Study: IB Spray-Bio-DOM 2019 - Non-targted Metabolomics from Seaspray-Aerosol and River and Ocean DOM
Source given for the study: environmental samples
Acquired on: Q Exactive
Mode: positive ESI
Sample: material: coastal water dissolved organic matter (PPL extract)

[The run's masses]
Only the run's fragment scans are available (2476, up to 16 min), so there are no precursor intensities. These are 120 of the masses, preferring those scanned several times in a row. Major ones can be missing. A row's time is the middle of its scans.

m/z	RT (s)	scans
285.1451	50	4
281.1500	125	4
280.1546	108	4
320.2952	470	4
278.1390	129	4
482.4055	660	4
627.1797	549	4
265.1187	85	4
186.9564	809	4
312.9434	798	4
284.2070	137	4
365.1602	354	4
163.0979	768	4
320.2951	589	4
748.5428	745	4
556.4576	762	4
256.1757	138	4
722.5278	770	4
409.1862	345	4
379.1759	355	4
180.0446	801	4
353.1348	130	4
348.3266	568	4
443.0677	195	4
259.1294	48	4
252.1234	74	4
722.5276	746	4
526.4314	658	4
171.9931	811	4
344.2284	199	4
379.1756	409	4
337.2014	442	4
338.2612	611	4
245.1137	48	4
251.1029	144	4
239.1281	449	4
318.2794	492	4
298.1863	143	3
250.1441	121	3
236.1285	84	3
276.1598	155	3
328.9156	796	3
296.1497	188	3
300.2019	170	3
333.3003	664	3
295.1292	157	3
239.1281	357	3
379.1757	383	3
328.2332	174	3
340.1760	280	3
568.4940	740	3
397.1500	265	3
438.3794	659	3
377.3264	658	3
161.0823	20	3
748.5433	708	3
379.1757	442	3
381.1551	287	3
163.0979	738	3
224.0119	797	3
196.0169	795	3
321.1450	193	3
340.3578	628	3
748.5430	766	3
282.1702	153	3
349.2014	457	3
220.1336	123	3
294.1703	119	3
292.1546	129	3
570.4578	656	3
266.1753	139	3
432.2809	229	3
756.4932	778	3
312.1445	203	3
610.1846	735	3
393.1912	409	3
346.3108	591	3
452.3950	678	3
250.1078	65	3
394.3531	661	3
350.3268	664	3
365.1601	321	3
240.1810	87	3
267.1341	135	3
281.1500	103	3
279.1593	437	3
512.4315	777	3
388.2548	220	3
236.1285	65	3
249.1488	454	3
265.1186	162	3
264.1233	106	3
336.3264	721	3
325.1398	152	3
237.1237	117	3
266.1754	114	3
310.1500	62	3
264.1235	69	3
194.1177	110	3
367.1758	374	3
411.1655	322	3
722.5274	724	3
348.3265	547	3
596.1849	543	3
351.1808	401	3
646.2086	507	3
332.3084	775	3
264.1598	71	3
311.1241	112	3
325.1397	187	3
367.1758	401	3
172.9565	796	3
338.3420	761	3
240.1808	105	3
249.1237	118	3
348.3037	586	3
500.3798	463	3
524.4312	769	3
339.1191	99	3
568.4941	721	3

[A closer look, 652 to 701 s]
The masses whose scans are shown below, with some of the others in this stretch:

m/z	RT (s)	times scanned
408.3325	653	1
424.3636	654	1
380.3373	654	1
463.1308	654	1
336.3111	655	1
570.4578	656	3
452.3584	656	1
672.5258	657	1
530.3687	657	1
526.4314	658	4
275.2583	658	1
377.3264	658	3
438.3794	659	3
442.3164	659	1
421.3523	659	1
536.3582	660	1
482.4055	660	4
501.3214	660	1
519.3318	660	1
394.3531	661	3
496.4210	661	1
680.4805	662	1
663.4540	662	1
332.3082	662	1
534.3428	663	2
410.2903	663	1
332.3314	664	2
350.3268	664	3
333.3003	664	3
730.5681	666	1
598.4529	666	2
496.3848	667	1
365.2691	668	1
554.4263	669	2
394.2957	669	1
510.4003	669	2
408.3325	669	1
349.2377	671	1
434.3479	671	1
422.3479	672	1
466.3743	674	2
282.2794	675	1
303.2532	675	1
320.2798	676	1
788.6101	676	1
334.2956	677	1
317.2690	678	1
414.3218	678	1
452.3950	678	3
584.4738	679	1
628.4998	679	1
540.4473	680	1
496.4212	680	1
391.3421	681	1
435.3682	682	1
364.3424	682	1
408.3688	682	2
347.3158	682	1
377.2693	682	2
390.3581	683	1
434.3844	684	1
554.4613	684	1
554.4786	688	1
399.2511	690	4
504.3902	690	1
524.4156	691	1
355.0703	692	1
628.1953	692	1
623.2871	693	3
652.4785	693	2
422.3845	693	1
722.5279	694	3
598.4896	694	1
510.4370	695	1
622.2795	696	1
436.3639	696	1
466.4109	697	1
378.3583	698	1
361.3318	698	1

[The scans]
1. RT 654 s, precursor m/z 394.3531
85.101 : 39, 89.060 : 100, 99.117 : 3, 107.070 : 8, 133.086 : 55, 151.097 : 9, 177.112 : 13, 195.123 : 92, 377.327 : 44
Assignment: Likely formula C21H44O5 ([M+NH4]+, ion C21H48NO5+).
Peaks: 377.327 C21H45O5+ (NH3 lost) | 195.123 C8H19O5+ | 151.097 C6H15O4+ | 107.070 C4H11O3+ | 85.101 C6H13+
Candidates for C21H44O5 [M+NH4]+, with the chance of each: 2-[2-[2-(2-tridecoxyethoxy)ethoxy]ethoxy]ethanol, CCCCCCCCCCCCCOCCOCCOCCOCCO: 0.13 | 2-[2-[2-(2-tridecan-7-yloxyethoxy)ethoxy]ethoxy]ethanol, CCCCCCC(CCCCCC)OCCOCCOCCOCCO: 0.06 | CCCCCCCCCCCC(C)OCCOCCOCCOCCO (in silico): 0.04 | not listed: 0.77

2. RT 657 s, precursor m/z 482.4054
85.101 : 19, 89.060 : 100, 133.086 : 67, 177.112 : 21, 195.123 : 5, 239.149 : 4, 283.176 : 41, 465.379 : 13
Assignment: Likely formula C25H52O7 ([M+NH4]+, ion C25H56NO7+).
Peaks: 465.379 C25H53O7+ (NH3 lost) | 283.176 C12H27O7+ | 195.123 C8H19O5+ | 85.101 C6H13+
Candidates for C25H52O7 [M+NH4]+, with the chance of each: CCCCCCCCCCCCCOCCOCCOCCOCCOCCOCCO: 0.27 | CCCCCCCCCCCC(C)OCCOCCOCCOCCOCCOCCO (in silico): 0.08 | not listed: 0.65

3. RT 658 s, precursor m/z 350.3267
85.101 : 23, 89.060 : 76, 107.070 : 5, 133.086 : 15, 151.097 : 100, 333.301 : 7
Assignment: [M+NH4]+ of C19H40O4; a weak lead is 2-[2-(2-tridecoxyethoxy)ethoxy]ethanol, CCCCCCCCCCCCCOCCOCCOCCO or something close to it.
Peaks: 333.301 C19H41O4+ (NH3 lost) | 151.097 C6H15O4+ | 107.070 C4H11O3+ | 85.101 C6H13+

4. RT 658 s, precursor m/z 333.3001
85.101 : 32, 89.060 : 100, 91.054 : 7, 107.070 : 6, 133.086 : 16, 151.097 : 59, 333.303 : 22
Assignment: Comes out with scan 3, and the two masses fit one molecule, C19H40O4, as [M+NH4]+ there and [M+H]+ here. [M+H]+ of C19H40O4; a weak lead is 2-[2-(2-tridecoxyethoxy)ethoxy]ethanol, CCCCCCCCCCCCCOCCOCCOCCO or something close to it.
Peaks: 333.303 precursor | 151.097 C6H15O4+ | 107.070 C4H11O3+ | 91.054 C7H7+ | 85.101 C6H13+

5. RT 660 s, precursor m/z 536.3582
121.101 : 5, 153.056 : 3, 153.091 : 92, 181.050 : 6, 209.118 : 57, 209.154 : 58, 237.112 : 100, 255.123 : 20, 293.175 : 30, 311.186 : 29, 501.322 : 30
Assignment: Tentative composition C30H50NO7+.
Peaks: 501.322 C30H45O6+ (H2O + NH3 lost) | 311.186 C17H27O5+ | 293.175 C17H25O4+ | 255.123 C13H19O5+ | 237.112 C13H17O4+ | 209.154 C13H21O2+ | 209.118 C12H17O3+ | 181.050 C9H9O4+ | 153.091 C9H13O2+ | 121.101 C9H13+

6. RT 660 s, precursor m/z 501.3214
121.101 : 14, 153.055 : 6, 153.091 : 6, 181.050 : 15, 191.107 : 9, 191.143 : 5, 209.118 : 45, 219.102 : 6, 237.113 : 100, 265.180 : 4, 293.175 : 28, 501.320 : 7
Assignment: Composition C30H45O6+; not identified further.
Peaks: 501.320 precursor | 293.175 C17H25O4+ | 265.180 C16H25O3+ | 237.113 C13H17O4+ | 219.102 C13H15O3+ | 209.118 C12H17O3+ | 191.143 C13H19O+ | 191.107 C12H15O2+ | 181.050 C9H9O4+ | 153.091 C9H13O2+ | 153.055 C8H9O3+ | 121.101 C9H13+

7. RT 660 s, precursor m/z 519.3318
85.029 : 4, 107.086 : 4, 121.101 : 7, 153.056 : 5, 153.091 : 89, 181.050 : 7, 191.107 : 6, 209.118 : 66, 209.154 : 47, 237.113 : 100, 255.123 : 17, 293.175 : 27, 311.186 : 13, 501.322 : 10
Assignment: Likely formula C30H46O7 ([M+H]+, ion C30H47O7+).
Peaks: 501.322 C30H45O6+ (H2O lost) | 311.186 C17H27O5+ | 293.175 C17H25O4+ | 255.123 C13H19O5+ | 237.113 C13H17O4+ | 209.154 C13H21O2+ | 209.118 C12H17O3+ | 191.107 C12H15O2+ | 181.050 C9H9O4+ | 153.091 C9H13O2+ | 153.056 C8H9O3+ | 121.101 C9H13+ | 107.086 C8H11+ | 85.029 C4H5O2+

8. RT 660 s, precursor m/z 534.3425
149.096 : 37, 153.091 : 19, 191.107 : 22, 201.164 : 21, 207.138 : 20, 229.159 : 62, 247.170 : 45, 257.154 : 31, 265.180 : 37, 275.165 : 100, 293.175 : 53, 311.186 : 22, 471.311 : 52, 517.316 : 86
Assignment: Likely formula C30H44O7 ([M+NH4]+, ion C30H48NO7+).
Peaks: 517.316 C30H45O7+ (NH3 lost) | 471.311 C29H43O5+ (CH5NO2 lost) | 311.186 C17H27O5+ | 293.175 C17H25O4+ | 275.165 C17H23O3+ | 265.180 C16H25O3+ | 257.154 C17H21O2+ | 247.170 C16H23O2+ | 229.159 C16H21O+ | 207.138 C13H19O2+ | 201.164 C15H21+ | 191.107 C12H15O2+ | 153.091 C9H13O2+ | 149.096 C10H13O+

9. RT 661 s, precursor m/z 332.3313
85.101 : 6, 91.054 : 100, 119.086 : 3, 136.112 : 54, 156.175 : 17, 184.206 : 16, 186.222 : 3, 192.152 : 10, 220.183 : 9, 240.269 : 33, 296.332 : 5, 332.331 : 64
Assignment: Composition C23H42N+; not identified further.
Peaks: 332.331 precursor | 240.269 C16H34N+ (C7H8 lost) | 184.206 C12H26N+ | 156.175 C10H22N+ | 136.112 C9H14N+ | 91.054 C7H7+ | 85.101 C6H13+

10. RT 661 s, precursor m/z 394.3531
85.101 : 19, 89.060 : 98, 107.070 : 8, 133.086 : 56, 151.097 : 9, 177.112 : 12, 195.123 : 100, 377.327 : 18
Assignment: Likely formula C21H44O5 ([M+NH4]+, ion C21H48NO5+).
Peaks: 377.327 C21H45O5+ (NH3 lost) | 195.123 C8H19O5+ | 151.097 C6H15O4+ | 107.070 C4H11O3+ | 85.101 C6H13+
Candidates for C21H44O5 [M+NH4]+, with the chance of each: 2-[2-[2-(2-tridecoxyethoxy)ethoxy]ethoxy]ethanol, CCCCCCCCCCCCCOCCOCCOCCOCCO: 0.13 | 2-[2-[2-(2-tridecan-7-yloxyethoxy)ethoxy]ethoxy]ethanol, CCCCCCC(CCCCCC)OCCOCCOCCOCCO: 0.06 | CCCCCCCCCCCC(C)OCCOCCOCCOCCO (in silico): 0.04 | not listed: 0.77

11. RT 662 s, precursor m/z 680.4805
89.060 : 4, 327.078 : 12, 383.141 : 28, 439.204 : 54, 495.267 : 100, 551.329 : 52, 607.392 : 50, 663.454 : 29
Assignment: [M+NH4]+ of C42H63O4P, probably Tris(2,4-di-tert-butylphenyl)phosphate, CC(C)(C)c1ccc(OP(=O)(Oc2ccc(C(C)(C)C)cc2C(C)(C)C)Oc2ccc(C(C)(C)C)cc2C(C)(C)C)c(C(C)(C)C)c1. Likely class: Organic phosphoric acids and derivatives.
Peaks: 663.454 C42H64O4P+ (NH3 lost) | 607.392 C38H56O4P+ (C4H11N lost) | 551.329 C34H48O4P+ | 495.267 C30H40O4P+ | 439.204 C26H32O4P+ | 383.141 C22H24O4P+ | 327.078 C18H16O4P+
Candidates for C42H63O4P [M+NH4]+, with the chance of each: Tris(2,4-di-tert-butylphenyl)phosphate, CC(C)(C)c1ccc(OP(=O)(Oc2ccc(C(C)(C)C)cc2C(C)(C)C)Oc2ccc(C(C)(C)C)cc2C(C)(C)C)c(C(C)(C)C)c1: 0.84 | not listed: 0.16

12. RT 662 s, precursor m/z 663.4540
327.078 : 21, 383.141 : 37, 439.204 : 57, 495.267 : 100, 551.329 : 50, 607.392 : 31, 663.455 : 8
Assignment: Elutes with scan 11, and together they fit one molecule, C42H63O4P, as [M+NH4]+ there and [M+H]+ here. [M+H]+, C42H63O4P, CC(C)(C)c1ccc(OP(=O)(Oc2ccc(C(C)(C)C)cc2C(C)(C)C)Oc2ccc(C(C)(C)C)cc2C(C)(C)C)c(C(C)(C)C)c1, Tris(2,4-di-tert-butylphenyl)phosphate [level 2] No standard was run, so an isomer is possible.
Peaks: 663.455 precursor | 607.392 C38H56O4P+ (C4H8 lost) | 551.329 C34H48O4P+ | 495.267 C30H40O4P+ | 439.204 C26H32O4P+ | 383.141 C22H24O4P+

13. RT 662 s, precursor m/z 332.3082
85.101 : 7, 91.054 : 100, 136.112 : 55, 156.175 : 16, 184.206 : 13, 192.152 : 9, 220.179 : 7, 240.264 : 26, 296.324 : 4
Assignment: Fragments with one fitting formula: 156.175 C10H22N+, 136.112 C9H14N+, 91.054 C7H7+, 85.101 C6H13+. Commonly read as 91.054 (benzyl or tropylium), though other structures fit.

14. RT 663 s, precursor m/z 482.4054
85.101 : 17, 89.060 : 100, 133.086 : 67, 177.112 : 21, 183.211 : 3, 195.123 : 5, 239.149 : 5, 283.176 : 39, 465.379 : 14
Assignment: Likely formula C25H52O7 ([M+NH4]+, ion C25H56NO7+).
Peaks: 465.379 C25H53O7+ (NH3 lost) | 283.176 C12H27O7+ | 239.149 C10H23O6+ | 195.123 C8H19O5+ | 85.101 C6H13+
Candidates for C25H52O7 [M+NH4]+, with the chance of each: CCCCCCCCCCCCCOCCOCCOCCOCCOCCOCCO: 0.27 | CCCCCCCCCCCC(C)OCCOCCOCCOCCOCCOCCO (in silico): 0.08 | not listed: 0.65

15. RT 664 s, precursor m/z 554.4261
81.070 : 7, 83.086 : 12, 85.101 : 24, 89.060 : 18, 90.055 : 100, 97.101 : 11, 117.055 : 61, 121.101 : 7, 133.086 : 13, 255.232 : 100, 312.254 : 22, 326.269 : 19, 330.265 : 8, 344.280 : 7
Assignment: Composition C28H60NO9+; not identified further.
Peaks: 255.232 C16H31O2+ | 133.086 C6H13O3+ | 121.101 C9H13+ | 117.055 C5H9O3+ | 97.101 C7H13+ | 89.060 C4H9O2+ | 85.101 C6H13+ | 83.086 C6H11+ | 81.070 C6H9+

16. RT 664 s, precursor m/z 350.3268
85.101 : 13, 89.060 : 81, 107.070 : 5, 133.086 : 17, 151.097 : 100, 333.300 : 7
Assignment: [M+NH4]+ of C19H40O4; a weak lead is 2-[2-(2-tridecoxyethoxy)ethoxy]ethanol, CCCCCCCCCCCCCOCCOCCOCCO or something close to it.
Peaks: 333.300 C19H41O4+ (NH3 lost) | 151.097 C6H15O4+ | 107.070 C4H11O3+ | 85.101 C6H13+

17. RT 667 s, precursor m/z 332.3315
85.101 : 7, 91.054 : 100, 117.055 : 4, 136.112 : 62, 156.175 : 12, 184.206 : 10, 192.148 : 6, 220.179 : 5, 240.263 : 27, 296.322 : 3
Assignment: Tentative formulas, best first: C23H42N+ 0.71. Under C23H42N+: assigned ions: 184.206 C12H26N+, 156.175 C10H22N+, 136.112 C9H14N+, 91.054 C7H7+, 85.101 C6H13+.

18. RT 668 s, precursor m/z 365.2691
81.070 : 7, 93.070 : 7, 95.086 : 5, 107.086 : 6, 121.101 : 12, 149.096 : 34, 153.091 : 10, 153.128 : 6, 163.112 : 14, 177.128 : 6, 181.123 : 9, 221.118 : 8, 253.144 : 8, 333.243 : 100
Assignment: Composition C22H37O4+; not identified further.
Peaks: 333.243 C21H33O3+ (CH4O lost) | 253.144 C14H21O4+ | 221.118 C13H17O3+ | 181.123 C11H17O2+ | 177.128 C12H17O+ | 163.112 C11H15O+ | 153.128 C10H17O+ | 153.091 C9H13O2+ | 149.096 C10H13O+ | 121.101 C9H13+ | 107.086 C8H11+ | 95.086 C7H11+ | 93.070 C7H9+ | 81.070 C6H9+

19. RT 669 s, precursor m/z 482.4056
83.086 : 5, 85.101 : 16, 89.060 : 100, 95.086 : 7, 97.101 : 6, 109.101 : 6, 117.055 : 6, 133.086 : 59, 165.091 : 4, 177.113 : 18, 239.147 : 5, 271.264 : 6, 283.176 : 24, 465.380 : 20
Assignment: Likely formula C25H52O7 ([M+NH4]+, ion C25H56NO7+).
Peaks: 465.380 C25H53O7+ (NH3 lost) | 283.176 C12H27O7+ | 117.055 C5H9O3+ | 109.101 C8H13+ | 97.101 C7H13+ | 95.086 C7H11+ | 85.101 C6H13+ | 83.086 C6H11+

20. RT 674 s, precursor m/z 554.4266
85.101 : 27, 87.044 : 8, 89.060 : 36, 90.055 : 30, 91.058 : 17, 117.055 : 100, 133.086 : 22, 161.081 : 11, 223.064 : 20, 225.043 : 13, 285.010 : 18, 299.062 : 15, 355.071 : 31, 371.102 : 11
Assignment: Composition C28H60NO9+; not identified further.
Peaks: 161.081 C7H13O4+ | 133.086 C6H13O3+ | 117.055 C5H9O3+ | 89.060 C4H9O2+ | 87.044 C4H7O2+ | 85.101 C6H13+

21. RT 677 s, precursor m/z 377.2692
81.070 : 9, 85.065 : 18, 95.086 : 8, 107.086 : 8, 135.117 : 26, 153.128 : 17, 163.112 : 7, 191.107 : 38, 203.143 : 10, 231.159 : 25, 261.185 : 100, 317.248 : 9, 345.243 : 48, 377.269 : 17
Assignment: Composition C23H37O4+; not identified further.
Peaks: 377.269 precursor | 345.243 C22H33O3+ (CH4O lost) | 317.248 C21H33O2+ (C2H4O2 lost) | 261.185 C17H25O2+ | 231.159 C12H23O4+ | 203.143 C14H19O+ | 191.107 C12H15O2+ | 163.112 C11H15O+ | 153.128 C10H17O+ | 135.117 C10H15+ | 107.086 C8H11+ | 95.086 C7H11+ | 85.065 C5H9O+ | 81.070 C6H9+

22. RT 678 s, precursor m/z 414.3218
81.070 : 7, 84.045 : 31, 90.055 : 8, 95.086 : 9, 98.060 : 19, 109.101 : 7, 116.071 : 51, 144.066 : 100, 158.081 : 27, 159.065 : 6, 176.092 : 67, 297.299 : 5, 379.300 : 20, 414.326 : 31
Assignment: Likely formula C23H43NO5 ([M+H]+, ion C23H44NO5+). Likely class: Carboxylic acids and derivatives.
Peaks: 414.326 precursor | 176.092 C7H14NO4+ | 159.065 C7H11O4+ | 158.081 C7H12NO3+ | 144.066 C6H10NO3+ | 116.071 C5H10NO2+ | 109.101 C8H13+ | 98.060 C5H8NO+ | 95.086 C7H11+ | 90.055 C3H8NO2+ | 84.045 C4H6NO+ | 81.070 C6H9+

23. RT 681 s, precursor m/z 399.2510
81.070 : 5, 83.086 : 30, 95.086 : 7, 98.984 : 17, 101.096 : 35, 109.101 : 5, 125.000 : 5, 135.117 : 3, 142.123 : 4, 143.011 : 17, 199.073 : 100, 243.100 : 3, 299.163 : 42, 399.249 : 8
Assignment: Tentative: Tri(butoxyethyl)phosphate (C18H39O7P, [M+H]+), CCCCOCCOP(=O)(OCCOCCCC)OCCOCCCC, or a close isomer.
Peaks: 399.249 precursor | 299.163 C12H28O6P+ | 243.100 C8H20O6P+ | 199.073 C6H16O5P+ | 143.011 C2H8O5P+ | 125.000 C2H6O4P+ | 101.096 C6H13O+ | 98.984 H4O4P+ | 83.086 C6H11+

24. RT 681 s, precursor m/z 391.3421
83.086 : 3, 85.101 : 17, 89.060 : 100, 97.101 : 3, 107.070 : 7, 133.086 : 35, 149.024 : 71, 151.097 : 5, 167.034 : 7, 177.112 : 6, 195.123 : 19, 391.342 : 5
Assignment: [M+H]+ of C22H46O5; probably 2-[2-[2-(2-tetradecoxyethoxy)ethoxy]ethoxy]ethanol, CCCCCCCCCCCCCCOCCOCCOCCOCCO or a near isomer.
Peaks: 391.342 precursor | 195.123 C8H19O5+ | 151.097 C6H15O4+ | 107.070 C4H11O3+ | 85.101 C6H13+

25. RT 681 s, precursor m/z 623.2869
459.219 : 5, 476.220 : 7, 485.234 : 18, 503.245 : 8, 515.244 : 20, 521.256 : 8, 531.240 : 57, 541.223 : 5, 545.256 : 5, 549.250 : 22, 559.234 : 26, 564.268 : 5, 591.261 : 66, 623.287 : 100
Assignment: Likely formula C36H38N4O6 ([M+H]+, ion C36H39N4O6+).
Peaks: 623.287 precursor | 591.261 C35H35N4O5+ (CH4O lost) | 559.234 C34H31N4O4+ | 549.250 C33H33N4O4+ (C3H6O2 lost) | 545.256 C34H33N4O3+ (C2H6O3 lost) | 541.223 C34H29N4O3+ | 531.240 C33H31N4O3+ (C3H8O3 lost) | 521.256 C32H33N4O3+ | 476.220 C27H30N3O5+ | 459.219 C30H27N4O+

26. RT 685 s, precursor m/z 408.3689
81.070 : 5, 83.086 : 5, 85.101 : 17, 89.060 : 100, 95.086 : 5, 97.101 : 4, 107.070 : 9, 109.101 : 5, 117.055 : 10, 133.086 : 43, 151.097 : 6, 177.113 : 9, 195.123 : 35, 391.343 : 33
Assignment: Comes out with scan 24, and together they fit one molecule, C22H46O5, as [M+H]+ there and [M+NH4]+ here. So this ion is probably C22H50NO5+.
Peaks: 391.343 C22H47O5+ (NH3 lost) | 195.123 C8H19O5+ | 151.097 C6H15O4+ | 117.055 C5H9O3+ | 109.101 C8H13+ | 107.070 C4H11O3+ | 97.101 C7H13+ | 95.086 C7H11+ | 85.101 C6H13+ | 83.086 C6H11+ | 81.070 C6H9+
Candidates for C22H46O5 [M+NH4]+, with the chance of each: 2-[2-[2-(2-tetradecoxyethoxy)ethoxy]ethoxy]ethanol, CCCCCCCCCCCCCCOCCOCCOCCOCCO: 0.55 | not listed: 0.45

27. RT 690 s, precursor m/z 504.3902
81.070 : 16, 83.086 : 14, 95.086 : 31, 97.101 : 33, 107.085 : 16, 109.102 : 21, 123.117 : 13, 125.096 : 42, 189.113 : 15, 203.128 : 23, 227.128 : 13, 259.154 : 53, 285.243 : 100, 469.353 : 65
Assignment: Tentative composition C27H54NO7+.
Peaks: 469.353 C27H49O6+ (H2O + NH3 lost) | 285.243 C17H33O3+ | 259.154 C13H23O5+ | 227.128 C12H19O4+ | 203.128 C10H19O4+ | 189.113 C9H17O4+ | 125.096 C8H13O+ | 123.117 C9H15+ | 109.102 C8H13+ | 107.085 C8H11+ | 97.101 C7H13+ | 95.086 C7H11+ | 83.086 C6H11+ | 81.070 C6H9+

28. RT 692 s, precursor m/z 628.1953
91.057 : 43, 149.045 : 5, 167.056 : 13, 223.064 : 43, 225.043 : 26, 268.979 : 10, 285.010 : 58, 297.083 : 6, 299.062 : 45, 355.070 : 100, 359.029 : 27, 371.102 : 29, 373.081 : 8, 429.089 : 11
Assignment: Likely siloxane background ion.

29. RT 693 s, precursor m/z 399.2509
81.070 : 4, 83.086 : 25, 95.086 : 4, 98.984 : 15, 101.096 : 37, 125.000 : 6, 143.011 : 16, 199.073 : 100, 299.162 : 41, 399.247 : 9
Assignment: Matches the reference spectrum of Tri(butoxyethyl)phosphate. Formula C18H39O7P, ion [M+H]+, structure CCCCOCCOP(=O)(OCCOCCCC)OCCOCCCC.
Peaks: 399.247 precursor | 299.162 C12H28O6P+ (*OP(=O)(OCCOCCCC)OCCOCCCC) | 199.073 C6H16O5P+ | 143.011 C2H8O5P+ | 125.000 C2H6O4P+ | 101.096 C6H13O+ (*CCOCCCC) | 98.984 H4O4P+ | 83.086 C6H11+

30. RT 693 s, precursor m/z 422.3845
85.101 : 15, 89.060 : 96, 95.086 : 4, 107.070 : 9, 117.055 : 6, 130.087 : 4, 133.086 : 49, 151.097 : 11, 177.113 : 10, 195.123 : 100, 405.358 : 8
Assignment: [M+NH4]+ of C23H48O5; a weak lead is 2-[2-[2-(2-pentadecoxyethoxy)ethoxy]ethoxy]ethanol, CCCCCCCCCCCCCCCOCCOCCOCCOCCO or something close to it.
Peaks: 405.358 C23H49O5+ (NH3 lost) | 195.123 C8H19O5+ | 151.097 C6H15O4+ | 117.055 C5H9O3+ | 107.070 C4H11O3+ | 85.101 C6H13+

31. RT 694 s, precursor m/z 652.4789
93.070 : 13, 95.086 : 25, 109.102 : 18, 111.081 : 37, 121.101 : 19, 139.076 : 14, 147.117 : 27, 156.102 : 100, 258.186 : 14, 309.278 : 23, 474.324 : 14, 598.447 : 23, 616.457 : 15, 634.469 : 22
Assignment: Composition C37H66NO8+; not identified further.
Peaks: 634.469 C37H64NO7+ (H2O lost) | 616.457 C37H62NO6+ (2 H2O lost) | 598.447 C37H60NO5+ (3 H2O lost) | 309.278 C20H37O2+ | 258.186 C17H24NO+ | 156.102 C8H14NO2+ | 147.117 C11H15+ | 139.076 C8H11O2+ | 121.101 C9H13+ | 111.081 C7H11O+ | 109.102 C8H13+ | 95.086 C7H11+ | 93.070 C7H9+

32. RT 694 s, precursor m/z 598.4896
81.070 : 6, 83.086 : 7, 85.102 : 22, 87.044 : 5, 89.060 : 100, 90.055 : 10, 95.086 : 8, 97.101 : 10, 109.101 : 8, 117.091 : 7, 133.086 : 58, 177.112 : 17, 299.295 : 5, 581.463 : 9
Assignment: [M+NH4]+ of C31H64O9; a weak lead is CCCCCCCCCCCCCCCOCCOCCOCCOCCOCCOCCOCCOCCO or something close to it.
Peaks: 581.463 C31H65O9+ (NH3 lost) | 299.295 C19H39O2+ | 117.091 C6H13O2+ | 109.101 C8H13+ | 97.101 C7H13+ | 95.086 C7H11+ | 87.044 C4H7O2+ | 85.102 C6H13+ | 83.086 C6H11+ | 81.070 C6H9+

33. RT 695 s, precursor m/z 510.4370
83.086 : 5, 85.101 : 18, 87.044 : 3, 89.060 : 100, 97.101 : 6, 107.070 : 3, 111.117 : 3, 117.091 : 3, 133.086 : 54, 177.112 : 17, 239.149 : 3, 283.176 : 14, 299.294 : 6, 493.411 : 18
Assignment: [M+NH4]+ of C27H56O7; a weak lead is CCCCCCCCCCCCCCCOCCOCCOCCOCCOCCOCCO or something close to it.
Peaks: 493.411 C27H57O7+ (NH3 lost) | 283.176 C12H27O7+ | 97.101 C7H13+ | 85.101 C6H13+ | 83.086 C6H11+

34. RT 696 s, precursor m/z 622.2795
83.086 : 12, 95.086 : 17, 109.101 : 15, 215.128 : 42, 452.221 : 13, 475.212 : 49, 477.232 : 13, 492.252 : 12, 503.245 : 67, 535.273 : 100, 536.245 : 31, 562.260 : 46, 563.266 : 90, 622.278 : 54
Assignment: Losses from the precursor: C2H4O2 to 562.260. Fragments with one fitting formula: 109.101 C8H13+, 95.086 C7H11+, 83.086 C6H11+. Tentative formulas, best first: C38H40NO7+ 0.14.

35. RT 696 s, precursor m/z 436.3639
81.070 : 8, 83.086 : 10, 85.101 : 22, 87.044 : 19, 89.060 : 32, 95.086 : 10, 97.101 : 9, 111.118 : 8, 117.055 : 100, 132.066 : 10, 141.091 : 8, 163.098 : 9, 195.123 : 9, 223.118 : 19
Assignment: Tentative composition C23H50NO6+.
Peaks: 223.118 C9H19O6+ | 195.123 C8H19O5+ | 163.098 C7H15O4+ | 141.091 C8H13O2+ | 117.055 C5H9O3+ | 111.118 C8H15+ | 97.101 C7H13+ | 95.086 C7H11+ | 87.044 C4H7O2+ | 85.101 C6H13+ | 83.086 C6H11+ | 81.070 C6H9+

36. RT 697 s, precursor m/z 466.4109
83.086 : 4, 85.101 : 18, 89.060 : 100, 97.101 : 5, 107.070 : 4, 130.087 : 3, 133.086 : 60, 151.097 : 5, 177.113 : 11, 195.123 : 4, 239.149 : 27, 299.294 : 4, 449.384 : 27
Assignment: [M+NH4]+ of C25H52O6; a weak lead is CCCCCCCCCCCCCCCOCCOCCOCCOCCOCCO or something close to it. Likely class: Organooxygen compounds.
Peaks: 449.384 C25H53O6+ (NH3 lost) | 239.149 C10H23O6+ | 151.097 C6H15O4+ | 97.101 C7H13+ | 85.101 C6H13+

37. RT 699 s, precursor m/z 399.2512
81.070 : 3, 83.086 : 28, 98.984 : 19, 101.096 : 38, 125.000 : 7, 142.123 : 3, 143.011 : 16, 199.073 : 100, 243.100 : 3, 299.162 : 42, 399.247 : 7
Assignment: C18H39O7P, seen as [M+H]+. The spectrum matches Tri(butoxyethyl)phosphate, CCCCOCCOP(=O)(OCCOCCCC)OCCOCCCC (MSI level 2). A positional isomer or stereoisomer could give the same spectrum.
Peaks: 399.247 precursor | 299.162 C12H28O6P+ (*OP(=O)(OCCOCCCC)OCCOCCCC) | 243.100 C8H20O6P+ | 199.073 C6H16O5P+ | 143.011 C2H8O5P+ | 125.000 C2H6O4P+ | 101.096 C6H13O+ (*CCOCCCC) | 98.984 H4O4P+ | 83.086 C6H11+

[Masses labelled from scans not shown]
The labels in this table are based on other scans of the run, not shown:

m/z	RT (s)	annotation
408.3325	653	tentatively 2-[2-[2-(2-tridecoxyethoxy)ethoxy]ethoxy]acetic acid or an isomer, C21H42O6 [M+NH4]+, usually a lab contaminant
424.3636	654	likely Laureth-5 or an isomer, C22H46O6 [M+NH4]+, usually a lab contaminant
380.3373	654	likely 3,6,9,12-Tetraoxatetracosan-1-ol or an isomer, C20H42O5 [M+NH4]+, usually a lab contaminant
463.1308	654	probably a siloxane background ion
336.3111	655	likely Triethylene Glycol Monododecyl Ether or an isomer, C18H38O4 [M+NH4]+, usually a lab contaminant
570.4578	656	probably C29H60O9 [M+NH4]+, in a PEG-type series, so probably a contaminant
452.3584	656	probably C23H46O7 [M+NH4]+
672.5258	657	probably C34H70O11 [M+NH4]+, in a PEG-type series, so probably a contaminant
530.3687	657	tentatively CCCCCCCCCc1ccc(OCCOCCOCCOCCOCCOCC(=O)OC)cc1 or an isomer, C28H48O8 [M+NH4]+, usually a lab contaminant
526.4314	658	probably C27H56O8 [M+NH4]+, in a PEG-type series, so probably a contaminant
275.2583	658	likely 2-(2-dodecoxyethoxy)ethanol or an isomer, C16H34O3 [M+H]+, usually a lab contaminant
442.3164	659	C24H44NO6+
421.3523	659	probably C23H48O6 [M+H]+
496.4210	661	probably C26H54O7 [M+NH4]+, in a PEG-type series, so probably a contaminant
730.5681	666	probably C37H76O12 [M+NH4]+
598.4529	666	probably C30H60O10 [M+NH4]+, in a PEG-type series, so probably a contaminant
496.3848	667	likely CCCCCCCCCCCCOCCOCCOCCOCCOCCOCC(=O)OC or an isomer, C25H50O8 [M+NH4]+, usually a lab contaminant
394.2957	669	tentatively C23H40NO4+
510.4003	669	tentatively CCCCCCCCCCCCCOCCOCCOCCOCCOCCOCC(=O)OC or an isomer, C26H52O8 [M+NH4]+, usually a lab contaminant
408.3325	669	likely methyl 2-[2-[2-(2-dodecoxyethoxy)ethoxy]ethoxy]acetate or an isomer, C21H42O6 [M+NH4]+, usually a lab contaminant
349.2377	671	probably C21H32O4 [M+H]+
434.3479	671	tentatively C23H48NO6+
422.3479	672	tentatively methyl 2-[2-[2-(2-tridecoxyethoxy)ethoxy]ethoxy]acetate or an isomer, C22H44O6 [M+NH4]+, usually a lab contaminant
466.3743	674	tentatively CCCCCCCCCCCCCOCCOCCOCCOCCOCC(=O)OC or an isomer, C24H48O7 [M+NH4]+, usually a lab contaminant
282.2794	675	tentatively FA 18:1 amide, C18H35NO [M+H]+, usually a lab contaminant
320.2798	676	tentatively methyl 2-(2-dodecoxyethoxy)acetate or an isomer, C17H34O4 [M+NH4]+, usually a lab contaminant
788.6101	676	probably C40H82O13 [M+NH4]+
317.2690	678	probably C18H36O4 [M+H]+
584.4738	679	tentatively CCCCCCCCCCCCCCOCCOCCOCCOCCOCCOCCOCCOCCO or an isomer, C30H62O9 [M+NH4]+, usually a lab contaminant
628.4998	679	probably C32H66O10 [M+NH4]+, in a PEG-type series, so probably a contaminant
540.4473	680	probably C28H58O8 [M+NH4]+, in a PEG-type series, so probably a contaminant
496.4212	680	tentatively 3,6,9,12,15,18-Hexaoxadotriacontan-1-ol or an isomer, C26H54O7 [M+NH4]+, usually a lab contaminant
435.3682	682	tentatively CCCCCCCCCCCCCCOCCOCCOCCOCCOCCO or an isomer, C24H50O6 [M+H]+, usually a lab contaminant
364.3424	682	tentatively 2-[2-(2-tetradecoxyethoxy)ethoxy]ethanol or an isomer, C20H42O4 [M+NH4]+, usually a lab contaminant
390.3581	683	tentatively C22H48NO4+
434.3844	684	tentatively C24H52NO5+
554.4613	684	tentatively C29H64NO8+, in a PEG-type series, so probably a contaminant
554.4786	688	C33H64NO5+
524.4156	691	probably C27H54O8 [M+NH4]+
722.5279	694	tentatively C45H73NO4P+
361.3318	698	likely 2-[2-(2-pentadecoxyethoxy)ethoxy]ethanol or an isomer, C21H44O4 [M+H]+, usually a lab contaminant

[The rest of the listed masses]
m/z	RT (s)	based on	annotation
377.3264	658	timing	probably [M+H]+ of the molecule that gives 394.3531 (C21H44O5), in a PEG-type series, so probably a contaminant
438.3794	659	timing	probably [M+NH4]+ of the molecule that gives 421.3523 (C23H48O6)
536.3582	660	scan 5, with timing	probably [M+NH4]+ of the molecule that gives 519.3318 (C30H46O7)
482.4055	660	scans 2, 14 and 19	probably C25H52O7 [M+NH4]+, in a PEG-type series, so probably a contaminant
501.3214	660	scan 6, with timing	probably [M+H-H2O]+ of the molecule that gives 519.3318 (C30H46O7)
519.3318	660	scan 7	probably C30H46O7 [M+H]+
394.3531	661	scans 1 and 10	probably C21H44O5 [M+NH4]+, in a PEG-type series, so probably a contaminant
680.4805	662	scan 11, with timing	probably [M+NH4]+ of the molecule that gives 663.4540 (putatively Tris(2,4-di-tert-butylphenyl)phosphate), usually a lab contaminant
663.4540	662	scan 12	putatively Tris(2,4-di-tert-butylphenyl)phosphate, C42H63O4P [M+H]+, usually a lab contaminant
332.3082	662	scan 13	unknown
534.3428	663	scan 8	probably C30H44O7 [M+NH4]+
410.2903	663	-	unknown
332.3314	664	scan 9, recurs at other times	C23H42N+ (perhaps background, or a peak's tail)
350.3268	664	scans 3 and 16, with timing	probably [M+NH4]+ of the molecule that gives 333.3003 (tentatively 2-[2-(2-tridecoxyethoxy)ethoxy]ethanol or an isomer), usually a lab contaminant
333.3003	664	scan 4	tentatively 2-[2-(2-tridecoxyethoxy)ethoxy]ethanol or an isomer, C19H40O4 [M+H]+, usually a lab contaminant
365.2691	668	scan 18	C22H37O4+
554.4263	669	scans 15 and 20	C28H60NO9+, in a PEG-type series, so probably a contaminant
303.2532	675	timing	probably [M+H]+ of the molecule that gives 320.2798 (tentatively methyl 2-(2-dodecoxyethoxy)acetate or an isomer), usually a lab contaminant
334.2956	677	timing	probably [M+NH4]+ of the molecule that gives 317.2690 (C18H36O4)
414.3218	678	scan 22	probably C23H43NO5 [M+H]+
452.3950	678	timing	probably [M+NH4]+ of the molecule that gives 435.3682 (tentatively CCCCCCCCCCCCCCOCCOCCOCCOCCOCCO or an isomer), usually a lab contaminant
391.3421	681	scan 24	likely 2-[2-[2-(2-tetradecoxyethoxy)ethoxy]ethoxy]ethanol or an isomer, C22H46O5 [M+H]+, usually a lab contaminant
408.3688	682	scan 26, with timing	probably [M+NH4]+ of the molecule that gives 391.3421 (C22H46O5), usually a lab contaminant
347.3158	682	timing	probably [M+H]+ of the molecule that gives 364.3424 (tentatively 2-[2-(2-tetradecoxyethoxy)ethoxy]ethanol or an isomer), usually a lab contaminant
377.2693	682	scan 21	C23H37O4+
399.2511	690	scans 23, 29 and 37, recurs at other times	putatively Tri(butoxyethyl)phosphate, C18H39O7P [M+H]+, usually a lab contaminant (perhaps background, or a peak's tail)
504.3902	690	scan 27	tentatively C27H54NO7+
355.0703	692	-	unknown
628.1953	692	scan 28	probably a siloxane background ion
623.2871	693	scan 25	probably C36H38N4O6 [M+H]+
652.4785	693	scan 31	C37H66NO8+
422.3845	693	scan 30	tentatively 2-[2-[2-(2-pentadecoxyethoxy)ethoxy]ethoxy]ethanol or an isomer, C23H48O5 [M+NH4]+, usually a lab contaminant
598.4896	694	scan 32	tentatively CCCCCCCCCCCCCCCOCCOCCOCCOCCOCCOCCOCCOCCO or an isomer, C31H64O9 [M+NH4]+, usually a lab contaminant
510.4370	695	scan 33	tentatively CCCCCCCCCCCCCCCOCCOCCOCCOCCOCCOCCO or an isomer, C27H56O7 [M+NH4]+, usually a lab contaminant
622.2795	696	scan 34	unknown
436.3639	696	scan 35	tentatively C23H50NO6+
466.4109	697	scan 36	tentatively CCCCCCCCCCCCCCCOCCOCCOCCOCCOCCO or an isomer, C25H52O6 [M+NH4]+, usually a lab contaminant
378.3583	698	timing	probably [M+NH4]+ of the molecule that gives 361.3318 (likely 2-[2-(2-pentadecoxyethoxy)ethoxy]ethanol or an isomer), usually a lab contaminant

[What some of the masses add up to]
- At 659 s, 2 masses probably come from one molecule, C23H48O6: 421.3523 [M+H]+ and 438.3794 [M+NH4]+.
- At 660 s, 3 masses probably come from one molecule, C30H46O7: 519.3318 [M+H]+, 536.3582 [M+NH4]+ and 501.3214 [M+H-H2O]+.
- At 661 s, 2 masses probably come from one molecule, C21H44O5, in a PEG-type series, so probably a contaminant: 394.3531 [M+NH4]+ and 377.3264 [M+H]+.
- At 662 s, 2 masses probably come from one molecule, putatively Tris(2,4-di-tert-butylphenyl)phosphate (C42H63O4P), usually a lab contaminant: 663.4540 [M+H]+ and 680.4805 [M+NH4]+.
- At 664 s, 2 masses probably come from one molecule, tentatively 2-[2-(2-tridecoxyethoxy)ethoxy]ethanol or an isomer (C19H40O4), usually a lab contaminant: 333.3003 [M+H]+ and 350.3268 [M+NH4]+.
- At 676 s, 2 masses probably come from one molecule, tentatively methyl 2-(2-dodecoxyethoxy)acetate or an isomer (C17H34O4), usually a lab contaminant: 320.2798 [M+NH4]+ and 303.2532 [M+H]+.
- At 678 s, 2 masses probably come from one molecule, C18H36O4: 317.2690 [M+H]+ and 334.2956 [M+NH4]+.
- At 681 s, 2 masses probably come from one molecule, likely 2-[2-[2-(2-tetradecoxyethoxy)ethoxy]ethoxy]ethanol or an isomer (C22H46O5), usually a lab contaminant: 391.3421 [M+H]+ and 408.3688 [M+NH4]+.
- At 682 s, 2 masses probably come from one molecule, tentatively CCCCCCCCCCCCCCOCCOCCOCCOCCOCCO or an isomer (C24H50O6), usually a lab contaminant: 435.3682 [M+H]+ and 452.3950 [M+NH4]+.
- At 682 s, 2 masses probably come from one molecule, tentatively 2-[2-(2-tetradecoxyethoxy)ethoxy]ethanol or an isomer (C20H42O4), usually a lab contaminant: 364.3424 [M+NH4]+ and 347.3158 [M+H]+.
- At 698 s, 2 masses probably come from one molecule, likely 2-[2-(2-pentadecoxyethoxy)ethoxy]ethanol or an isomer (C21H44O4), usually a lab contaminant: 361.3318 [M+H]+ and 378.3583 [M+NH4]+.